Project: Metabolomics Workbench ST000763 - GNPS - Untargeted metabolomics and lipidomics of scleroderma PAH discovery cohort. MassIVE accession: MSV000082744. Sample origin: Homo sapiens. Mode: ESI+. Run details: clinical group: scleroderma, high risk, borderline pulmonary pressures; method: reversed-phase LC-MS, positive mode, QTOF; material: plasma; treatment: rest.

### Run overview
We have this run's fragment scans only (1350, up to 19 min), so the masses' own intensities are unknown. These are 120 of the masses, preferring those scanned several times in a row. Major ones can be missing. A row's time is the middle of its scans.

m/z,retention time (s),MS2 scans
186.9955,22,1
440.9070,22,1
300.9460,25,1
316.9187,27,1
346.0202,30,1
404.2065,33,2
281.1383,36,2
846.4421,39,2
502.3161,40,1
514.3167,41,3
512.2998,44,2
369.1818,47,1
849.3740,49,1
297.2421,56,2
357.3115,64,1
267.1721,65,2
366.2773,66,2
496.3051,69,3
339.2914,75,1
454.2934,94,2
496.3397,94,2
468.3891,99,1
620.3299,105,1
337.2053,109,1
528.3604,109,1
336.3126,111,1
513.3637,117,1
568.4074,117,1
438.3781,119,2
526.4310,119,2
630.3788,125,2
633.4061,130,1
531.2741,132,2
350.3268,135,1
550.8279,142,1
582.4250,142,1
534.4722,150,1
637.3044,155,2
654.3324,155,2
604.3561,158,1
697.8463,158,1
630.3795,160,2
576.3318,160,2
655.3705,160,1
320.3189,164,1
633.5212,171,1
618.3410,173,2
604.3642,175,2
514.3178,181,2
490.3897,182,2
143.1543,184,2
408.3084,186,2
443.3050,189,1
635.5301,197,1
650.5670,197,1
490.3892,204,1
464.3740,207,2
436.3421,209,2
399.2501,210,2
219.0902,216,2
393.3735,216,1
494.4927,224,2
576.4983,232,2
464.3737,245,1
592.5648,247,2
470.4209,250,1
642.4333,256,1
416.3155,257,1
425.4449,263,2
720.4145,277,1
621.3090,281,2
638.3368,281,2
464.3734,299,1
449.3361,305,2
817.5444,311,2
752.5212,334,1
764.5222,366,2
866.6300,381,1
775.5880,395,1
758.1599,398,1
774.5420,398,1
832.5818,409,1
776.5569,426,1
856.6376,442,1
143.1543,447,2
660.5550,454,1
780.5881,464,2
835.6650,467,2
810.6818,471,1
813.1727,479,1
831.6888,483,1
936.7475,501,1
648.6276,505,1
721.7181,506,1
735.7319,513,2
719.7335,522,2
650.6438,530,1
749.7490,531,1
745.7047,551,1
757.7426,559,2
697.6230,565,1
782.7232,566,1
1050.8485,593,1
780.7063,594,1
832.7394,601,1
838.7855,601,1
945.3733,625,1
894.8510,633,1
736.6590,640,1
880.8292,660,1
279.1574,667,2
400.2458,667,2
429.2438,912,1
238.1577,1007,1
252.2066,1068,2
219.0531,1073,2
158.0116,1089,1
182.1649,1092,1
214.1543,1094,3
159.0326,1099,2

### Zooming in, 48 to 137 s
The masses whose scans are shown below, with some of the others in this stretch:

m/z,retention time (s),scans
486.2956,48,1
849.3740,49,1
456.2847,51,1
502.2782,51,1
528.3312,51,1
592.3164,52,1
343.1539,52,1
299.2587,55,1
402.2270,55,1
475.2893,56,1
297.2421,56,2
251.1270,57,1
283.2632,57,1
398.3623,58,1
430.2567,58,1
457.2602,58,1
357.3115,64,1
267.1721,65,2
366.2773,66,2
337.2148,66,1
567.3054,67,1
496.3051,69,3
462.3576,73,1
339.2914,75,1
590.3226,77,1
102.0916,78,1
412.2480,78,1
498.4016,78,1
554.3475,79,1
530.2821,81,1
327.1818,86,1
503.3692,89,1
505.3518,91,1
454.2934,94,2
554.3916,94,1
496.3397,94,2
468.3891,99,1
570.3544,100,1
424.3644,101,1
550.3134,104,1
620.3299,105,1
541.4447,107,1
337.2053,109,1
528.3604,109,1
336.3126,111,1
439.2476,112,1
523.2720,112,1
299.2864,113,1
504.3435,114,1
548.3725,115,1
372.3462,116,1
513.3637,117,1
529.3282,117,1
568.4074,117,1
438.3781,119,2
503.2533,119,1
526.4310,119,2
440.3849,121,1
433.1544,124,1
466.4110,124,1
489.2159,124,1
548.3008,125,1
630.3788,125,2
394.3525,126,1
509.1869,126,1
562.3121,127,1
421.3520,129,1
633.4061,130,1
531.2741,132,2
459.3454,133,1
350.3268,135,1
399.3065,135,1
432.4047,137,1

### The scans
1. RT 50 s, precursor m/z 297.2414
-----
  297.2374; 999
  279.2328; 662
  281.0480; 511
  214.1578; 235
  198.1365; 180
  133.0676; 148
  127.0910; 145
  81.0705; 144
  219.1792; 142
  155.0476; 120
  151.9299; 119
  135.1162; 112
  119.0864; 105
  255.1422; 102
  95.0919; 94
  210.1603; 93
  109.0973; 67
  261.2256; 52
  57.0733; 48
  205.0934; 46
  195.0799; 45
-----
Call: Mass differences fit H2O to 279.2328. By mass alone: 81.0705 C6H9+. No formula scored well. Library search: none.

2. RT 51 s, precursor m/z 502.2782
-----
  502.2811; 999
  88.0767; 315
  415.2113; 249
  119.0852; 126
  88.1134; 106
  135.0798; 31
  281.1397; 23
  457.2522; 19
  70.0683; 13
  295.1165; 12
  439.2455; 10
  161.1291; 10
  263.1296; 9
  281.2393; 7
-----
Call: By mass alone: 119.0852 C9H11+, 88.1134 C5H14N+, 88.0767 C4H10NO+. No formula scored well. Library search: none.

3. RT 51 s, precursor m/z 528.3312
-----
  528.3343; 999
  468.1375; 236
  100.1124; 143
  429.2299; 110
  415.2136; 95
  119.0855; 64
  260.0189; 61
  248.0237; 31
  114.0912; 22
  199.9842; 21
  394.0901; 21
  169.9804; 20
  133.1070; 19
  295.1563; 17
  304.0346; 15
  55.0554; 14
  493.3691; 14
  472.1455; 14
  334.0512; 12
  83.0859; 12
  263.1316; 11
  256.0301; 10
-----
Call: By mass alone: 119.0855 C9H11+, 100.1124 C6H14N+, 83.0859 C6H11+, 55.0554 C4H7+. No formula scored well. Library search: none.

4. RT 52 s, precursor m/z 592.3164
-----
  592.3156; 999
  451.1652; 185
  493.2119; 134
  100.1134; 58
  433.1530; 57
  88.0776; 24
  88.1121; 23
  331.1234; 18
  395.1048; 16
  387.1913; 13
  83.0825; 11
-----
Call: By mass alone: 100.1134 C6H14N+, 88.1121 C5H14N+. No formula scored well. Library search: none.

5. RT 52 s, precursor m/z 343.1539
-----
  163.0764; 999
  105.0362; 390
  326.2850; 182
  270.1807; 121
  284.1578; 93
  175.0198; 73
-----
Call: [M+H]+ of C20H22O5; best candidate, uncertain: Di(propylene glycol) dibenzoate, CC(COCC(C)OC(=O)c1ccccc1)OC(=O)c1ccccc1.
Chance of each structure for C20H22O5 [M+H]+:
- 0.62 Di(propylene glycol) dibenzoate, CC(COCC(C)OC(=O)c1ccccc1)OC(=O)c1ccccc1
- 0.11 2-(2-benzoyloxypropoxy)propyl benzoate, CC(COC(=O)c1ccccc1)OCC(C)OC(=O)c1ccccc1
- 0.10 3-(3-benzoyloxypropoxy)propyl benzoate, O=C(OCCCOCCCOC(=O)c1ccccc1)c1ccccc1
- 0.04 3-(2-benzoyloxypropoxy)propyl benzoate, CC(COCCCOC(=O)c1ccccc1)OC(=O)c1ccccc1
- 0.13 other
Fragment ions:
- 163.0764 C10H11O2+

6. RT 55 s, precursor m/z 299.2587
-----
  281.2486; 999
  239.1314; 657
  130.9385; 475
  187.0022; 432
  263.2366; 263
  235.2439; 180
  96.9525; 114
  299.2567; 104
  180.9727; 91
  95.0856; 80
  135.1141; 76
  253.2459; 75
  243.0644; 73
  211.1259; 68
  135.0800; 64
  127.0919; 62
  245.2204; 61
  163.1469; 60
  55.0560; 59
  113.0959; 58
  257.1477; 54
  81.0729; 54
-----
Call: The ion is C18H35O3+. This scan alone may not settle the call.

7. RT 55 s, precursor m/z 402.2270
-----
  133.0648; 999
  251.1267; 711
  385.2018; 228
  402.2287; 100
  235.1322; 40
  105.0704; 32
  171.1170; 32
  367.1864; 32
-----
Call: Best ion formula, uncertain: C23H32NO5+.
Fragment ions:
- 402.2287 C23H32NO5+ (precursor)
- 385.2018 C23H29O5+
- 251.1267 C14H19O4+
- 235.1322 C14H19O3+
- 133.0648 C9H9O+

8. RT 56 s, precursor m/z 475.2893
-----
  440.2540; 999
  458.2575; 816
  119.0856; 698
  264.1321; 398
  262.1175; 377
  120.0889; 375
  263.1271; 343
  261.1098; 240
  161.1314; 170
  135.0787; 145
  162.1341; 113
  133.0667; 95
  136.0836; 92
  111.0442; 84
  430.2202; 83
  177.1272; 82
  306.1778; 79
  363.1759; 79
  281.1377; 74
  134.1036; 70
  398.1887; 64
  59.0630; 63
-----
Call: Mass differences fit H2O + NH3 to 440.2540. By mass alone: 119.0856 C9H11+. No formula scored well. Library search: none.

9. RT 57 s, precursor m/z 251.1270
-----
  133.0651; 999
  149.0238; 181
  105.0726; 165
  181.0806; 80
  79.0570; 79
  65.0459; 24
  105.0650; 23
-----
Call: C14H19O4+; most likely C14H18O4 as [M+H]+. No structure assigned. Class: Benzene and substituted derivatives.
Fragment ions:
- 149.0238 C8H5O3+
- 133.0651 C9H9O+

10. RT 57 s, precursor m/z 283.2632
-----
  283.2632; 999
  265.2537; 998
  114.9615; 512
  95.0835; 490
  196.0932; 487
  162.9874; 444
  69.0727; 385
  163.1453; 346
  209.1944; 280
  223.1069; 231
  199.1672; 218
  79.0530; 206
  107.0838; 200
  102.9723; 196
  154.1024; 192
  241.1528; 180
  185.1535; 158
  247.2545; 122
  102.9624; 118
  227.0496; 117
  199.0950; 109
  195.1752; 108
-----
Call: Mass differences fit H2O to 265.2537. No formula scored well. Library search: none.

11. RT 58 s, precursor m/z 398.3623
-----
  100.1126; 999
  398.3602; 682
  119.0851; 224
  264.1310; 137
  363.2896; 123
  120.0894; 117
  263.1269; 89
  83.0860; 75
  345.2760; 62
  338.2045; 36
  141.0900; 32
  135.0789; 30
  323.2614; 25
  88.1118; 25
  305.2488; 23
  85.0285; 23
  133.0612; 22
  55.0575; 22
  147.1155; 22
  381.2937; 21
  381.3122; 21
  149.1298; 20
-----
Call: Tentative formulas, best first: C24H48NO3+ 0.59. Top candidate: [M+H]+ of C24H47NO3. If C24H48NO3+: fragment formulas: 119.0851 C9H11+, 100.1126 C6H14N+, 83.0860 C6H11+. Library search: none.

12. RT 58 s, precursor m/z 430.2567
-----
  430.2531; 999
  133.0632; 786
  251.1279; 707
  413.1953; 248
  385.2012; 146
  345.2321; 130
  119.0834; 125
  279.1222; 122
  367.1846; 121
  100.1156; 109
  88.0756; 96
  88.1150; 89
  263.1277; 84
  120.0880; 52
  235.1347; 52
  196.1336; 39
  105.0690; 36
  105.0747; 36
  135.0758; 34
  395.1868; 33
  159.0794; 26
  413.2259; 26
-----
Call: Mass differences fit C2H7N to 385.2012. By mass alone: 88.0756 C4H10NO+. No formula scored well. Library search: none.

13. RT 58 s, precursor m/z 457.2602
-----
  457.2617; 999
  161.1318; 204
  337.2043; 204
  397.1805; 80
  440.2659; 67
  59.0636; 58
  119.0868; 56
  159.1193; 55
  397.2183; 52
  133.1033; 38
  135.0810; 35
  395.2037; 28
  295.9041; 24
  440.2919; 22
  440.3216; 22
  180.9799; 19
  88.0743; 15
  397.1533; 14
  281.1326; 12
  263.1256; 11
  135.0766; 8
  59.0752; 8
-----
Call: Best ion formula, uncertain: C25H34FN4O3+. This scan alone may not settle the call.
Fragment ions:
- 457.2617 C25H34FN4O3+ (precursor)
- 397.1805 C22H24FN3O3+•
- 161.1318 C12H17+
- 159.1193 C9H16FO+
- 135.0766 C4H11N2O3+
- 133.1033 C7H14FO+

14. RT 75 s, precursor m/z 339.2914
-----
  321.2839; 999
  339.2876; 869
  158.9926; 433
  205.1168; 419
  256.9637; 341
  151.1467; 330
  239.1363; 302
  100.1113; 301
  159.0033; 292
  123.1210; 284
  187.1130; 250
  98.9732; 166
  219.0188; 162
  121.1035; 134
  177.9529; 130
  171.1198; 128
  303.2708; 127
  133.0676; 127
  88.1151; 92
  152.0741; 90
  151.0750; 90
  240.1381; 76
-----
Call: Best ion formula, uncertain: C21H39O3+. This scan alone may not settle the call.

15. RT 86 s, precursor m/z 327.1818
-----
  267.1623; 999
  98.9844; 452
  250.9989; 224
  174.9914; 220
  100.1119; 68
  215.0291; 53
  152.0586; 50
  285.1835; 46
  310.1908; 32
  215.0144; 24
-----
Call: Mass differences fit C2H4O2 to 267.1623. By mass alone: 100.1119 C6H14N+. No formula scored well. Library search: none.

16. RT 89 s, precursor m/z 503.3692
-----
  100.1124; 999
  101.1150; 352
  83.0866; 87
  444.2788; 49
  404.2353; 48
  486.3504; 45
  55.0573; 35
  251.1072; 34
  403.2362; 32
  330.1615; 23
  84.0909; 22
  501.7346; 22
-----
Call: By mass alone: 100.1124 C6H14N+, 83.0866 C6H11+. No formula scored well. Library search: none.

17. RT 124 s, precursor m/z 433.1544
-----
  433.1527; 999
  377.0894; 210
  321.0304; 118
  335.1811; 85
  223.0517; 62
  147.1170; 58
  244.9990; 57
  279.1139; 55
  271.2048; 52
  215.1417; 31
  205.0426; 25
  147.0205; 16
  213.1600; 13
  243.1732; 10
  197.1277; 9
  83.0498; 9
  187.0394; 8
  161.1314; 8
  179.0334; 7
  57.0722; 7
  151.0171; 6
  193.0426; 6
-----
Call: Best ion formula, uncertain: C24H27NaO4P+. This ion alone may not settle the call.
Fragment ions:
- 433.1527 C24H27NaO4P+ (precursor)
- 377.0894 C20H19NaO4P+
- 321.0304 C16H11NaO4P+
- 215.1417 C13H20NaO+
- 147.1170 C11H15+
- 83.0498 C5H7O+

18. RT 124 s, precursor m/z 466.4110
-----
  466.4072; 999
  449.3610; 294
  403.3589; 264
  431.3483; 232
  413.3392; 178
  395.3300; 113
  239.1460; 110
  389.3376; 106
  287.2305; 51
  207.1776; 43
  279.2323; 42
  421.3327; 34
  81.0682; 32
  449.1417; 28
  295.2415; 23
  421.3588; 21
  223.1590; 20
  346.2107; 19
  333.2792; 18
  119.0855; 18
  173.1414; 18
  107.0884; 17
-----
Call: By mass alone: 119.0855 C9H11+. No formula scored well. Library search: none.

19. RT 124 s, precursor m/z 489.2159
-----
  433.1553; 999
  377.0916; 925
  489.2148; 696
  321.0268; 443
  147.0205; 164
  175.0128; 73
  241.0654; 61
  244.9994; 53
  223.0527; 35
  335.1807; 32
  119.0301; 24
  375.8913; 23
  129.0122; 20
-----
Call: Best ion formula, uncertain: C23H39O7P2+. This ion alone may not settle the call.
Fragment ions:
- 489.2148 C23H39O7P2+ (precursor)
- 433.1553 C19H31O7P2+
- 377.0916 C15H23O7P2+
- 147.0205 C5H8O3P+

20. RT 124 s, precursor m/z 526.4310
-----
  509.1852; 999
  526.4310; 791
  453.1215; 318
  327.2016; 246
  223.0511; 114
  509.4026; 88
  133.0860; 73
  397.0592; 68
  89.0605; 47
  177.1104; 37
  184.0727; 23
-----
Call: C27H60NO8+; most likely C27H56O8 as [M+NH4]+. No structure assigned. Some main peaks are unassigned, so the spectrum may be mixed.

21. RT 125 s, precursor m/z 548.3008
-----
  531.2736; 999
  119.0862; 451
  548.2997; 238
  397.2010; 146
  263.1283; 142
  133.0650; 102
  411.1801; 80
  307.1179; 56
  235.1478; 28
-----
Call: C33H42NO6+; most likely C33H38O6 as [M+NH4]+. No structure assigned.
Fragment ions:
- 548.2997 C33H42NO6+ (precursor)
- 531.2736 C33H39O6+
- 411.1801 C24H27O6+
- 397.2010 C24H29O5+
- 307.1179 C16H19O6+
- 263.1283 C15H19O4+
- 133.0650 C9H9O+
- 119.0862 C9H11+

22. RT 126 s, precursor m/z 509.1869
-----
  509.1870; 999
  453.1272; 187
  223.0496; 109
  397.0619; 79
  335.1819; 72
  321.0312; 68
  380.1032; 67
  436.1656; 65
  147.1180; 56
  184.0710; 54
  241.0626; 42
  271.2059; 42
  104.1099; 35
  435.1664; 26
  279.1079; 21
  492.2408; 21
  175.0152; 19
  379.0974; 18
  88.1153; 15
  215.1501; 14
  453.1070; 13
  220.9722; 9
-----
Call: Mass differences fit C4H8 to 453.1272. By mass alone: 147.1180 C11H15+. No formula scored well. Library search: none.

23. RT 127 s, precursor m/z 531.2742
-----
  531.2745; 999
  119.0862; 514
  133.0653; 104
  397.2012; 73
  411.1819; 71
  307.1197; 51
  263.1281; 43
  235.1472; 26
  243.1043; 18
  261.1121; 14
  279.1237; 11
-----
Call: Best ion formula, uncertain: C33H39O6+. This ion alone may not settle the call.
Fragment ions:
- 531.2745 C33H39O6+ (precursor)
- 411.1819 C24H27O6+
- 397.2012 C24H29O5+
- 307.1197 C16H19O6+
- 263.1281 C15H19O4+
- 235.1472 C18H19+
- 133.0653 C9H9O+
- 119.0862 C9H11+

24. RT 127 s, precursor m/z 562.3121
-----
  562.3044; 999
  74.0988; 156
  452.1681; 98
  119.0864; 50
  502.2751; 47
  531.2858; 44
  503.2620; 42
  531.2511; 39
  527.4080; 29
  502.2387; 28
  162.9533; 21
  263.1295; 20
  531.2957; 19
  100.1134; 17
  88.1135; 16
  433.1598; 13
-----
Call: By mass alone: 119.0864 C9H11+, 100.1134 C6H14N+. No formula scored well. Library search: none.

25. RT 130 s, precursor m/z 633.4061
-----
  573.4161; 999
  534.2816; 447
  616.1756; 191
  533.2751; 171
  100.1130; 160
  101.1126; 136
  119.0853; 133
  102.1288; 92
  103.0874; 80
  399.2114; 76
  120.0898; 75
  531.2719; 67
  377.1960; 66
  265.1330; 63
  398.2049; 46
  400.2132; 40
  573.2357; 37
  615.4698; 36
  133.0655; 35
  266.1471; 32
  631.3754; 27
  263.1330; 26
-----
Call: By mass alone: 119.0853 C9H11+, 103.0874 C4H11N2O+, 102.1288 C6H16N+, 100.1130 C6H14N+. No formula scored well. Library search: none.

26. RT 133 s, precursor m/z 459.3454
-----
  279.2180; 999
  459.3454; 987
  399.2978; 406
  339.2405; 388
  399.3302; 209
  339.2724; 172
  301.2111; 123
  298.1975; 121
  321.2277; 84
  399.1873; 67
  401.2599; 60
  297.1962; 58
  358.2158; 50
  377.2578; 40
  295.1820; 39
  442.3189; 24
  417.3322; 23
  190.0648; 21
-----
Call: Tentative formulas, best first: C24H47N2O6+ 0.10. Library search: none.

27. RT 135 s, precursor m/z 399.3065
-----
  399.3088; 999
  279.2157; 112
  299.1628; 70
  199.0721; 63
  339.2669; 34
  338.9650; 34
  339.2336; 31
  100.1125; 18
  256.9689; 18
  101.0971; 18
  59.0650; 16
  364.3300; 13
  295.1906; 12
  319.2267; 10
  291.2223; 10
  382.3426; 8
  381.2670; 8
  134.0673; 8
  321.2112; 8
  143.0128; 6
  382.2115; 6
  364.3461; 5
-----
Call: Best ion formula, uncertain: C21H44NaO5+. This ion alone may not settle the call.

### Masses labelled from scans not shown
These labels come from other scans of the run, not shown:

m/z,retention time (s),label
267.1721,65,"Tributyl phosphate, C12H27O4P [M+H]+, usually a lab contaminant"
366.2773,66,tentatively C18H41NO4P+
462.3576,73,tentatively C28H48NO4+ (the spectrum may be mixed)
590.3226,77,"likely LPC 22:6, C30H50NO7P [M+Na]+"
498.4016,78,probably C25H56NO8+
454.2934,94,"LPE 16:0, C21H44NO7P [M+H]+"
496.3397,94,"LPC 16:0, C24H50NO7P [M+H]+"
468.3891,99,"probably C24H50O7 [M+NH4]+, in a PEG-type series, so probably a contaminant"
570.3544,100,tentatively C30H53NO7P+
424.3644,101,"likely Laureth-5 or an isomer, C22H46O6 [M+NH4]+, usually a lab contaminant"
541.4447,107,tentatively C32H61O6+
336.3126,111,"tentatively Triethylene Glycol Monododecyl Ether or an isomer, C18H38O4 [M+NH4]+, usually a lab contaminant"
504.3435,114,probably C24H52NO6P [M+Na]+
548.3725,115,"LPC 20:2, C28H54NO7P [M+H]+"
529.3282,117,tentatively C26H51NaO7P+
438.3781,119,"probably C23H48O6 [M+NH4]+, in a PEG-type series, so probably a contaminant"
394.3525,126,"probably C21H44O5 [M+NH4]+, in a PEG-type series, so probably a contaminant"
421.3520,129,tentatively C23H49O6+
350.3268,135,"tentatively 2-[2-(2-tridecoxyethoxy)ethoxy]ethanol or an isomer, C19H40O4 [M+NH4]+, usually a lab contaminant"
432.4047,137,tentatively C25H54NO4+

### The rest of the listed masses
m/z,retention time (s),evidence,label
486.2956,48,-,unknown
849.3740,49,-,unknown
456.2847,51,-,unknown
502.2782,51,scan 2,unknown
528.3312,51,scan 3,unknown
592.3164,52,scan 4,unknown
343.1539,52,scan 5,"tentatively Di(propylene glycol) dibenzoate, C20H22O5 [M+H]+, usually a lab contaminant"
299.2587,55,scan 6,probably C18H35O3+
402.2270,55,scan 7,tentatively C23H32NO5+
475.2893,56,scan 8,unknown
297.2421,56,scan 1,unknown
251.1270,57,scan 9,probably C14H18O4 [M+H]+
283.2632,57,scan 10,unknown
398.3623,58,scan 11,unknown
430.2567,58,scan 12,unknown
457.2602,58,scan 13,tentatively C25H34FN4O3+
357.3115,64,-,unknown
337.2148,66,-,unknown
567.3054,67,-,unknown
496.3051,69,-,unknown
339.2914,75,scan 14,tentatively C21H39O3+
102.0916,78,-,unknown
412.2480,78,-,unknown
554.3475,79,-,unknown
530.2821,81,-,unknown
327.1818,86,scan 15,unknown
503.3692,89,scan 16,unknown
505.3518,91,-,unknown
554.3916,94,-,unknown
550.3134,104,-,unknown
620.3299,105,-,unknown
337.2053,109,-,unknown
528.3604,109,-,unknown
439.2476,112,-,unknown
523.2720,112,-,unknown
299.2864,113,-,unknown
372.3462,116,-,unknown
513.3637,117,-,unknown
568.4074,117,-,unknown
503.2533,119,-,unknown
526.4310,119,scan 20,"probably C27H56O8 [M+NH4]+ (the spectrum may be mixed), in a PEG-type series, so probably a contaminant"
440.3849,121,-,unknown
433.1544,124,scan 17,tentatively C24H27NaO4P+
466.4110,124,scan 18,unknown
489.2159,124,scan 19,tentatively C23H39O7P2+
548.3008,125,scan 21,probably C33H38O6 [M+NH4]+
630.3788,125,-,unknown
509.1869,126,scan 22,unknown
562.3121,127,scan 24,unknown
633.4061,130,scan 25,unknown
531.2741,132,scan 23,tentatively C33H39O6+
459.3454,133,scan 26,unknown
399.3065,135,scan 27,tentatively C21H44NaO5+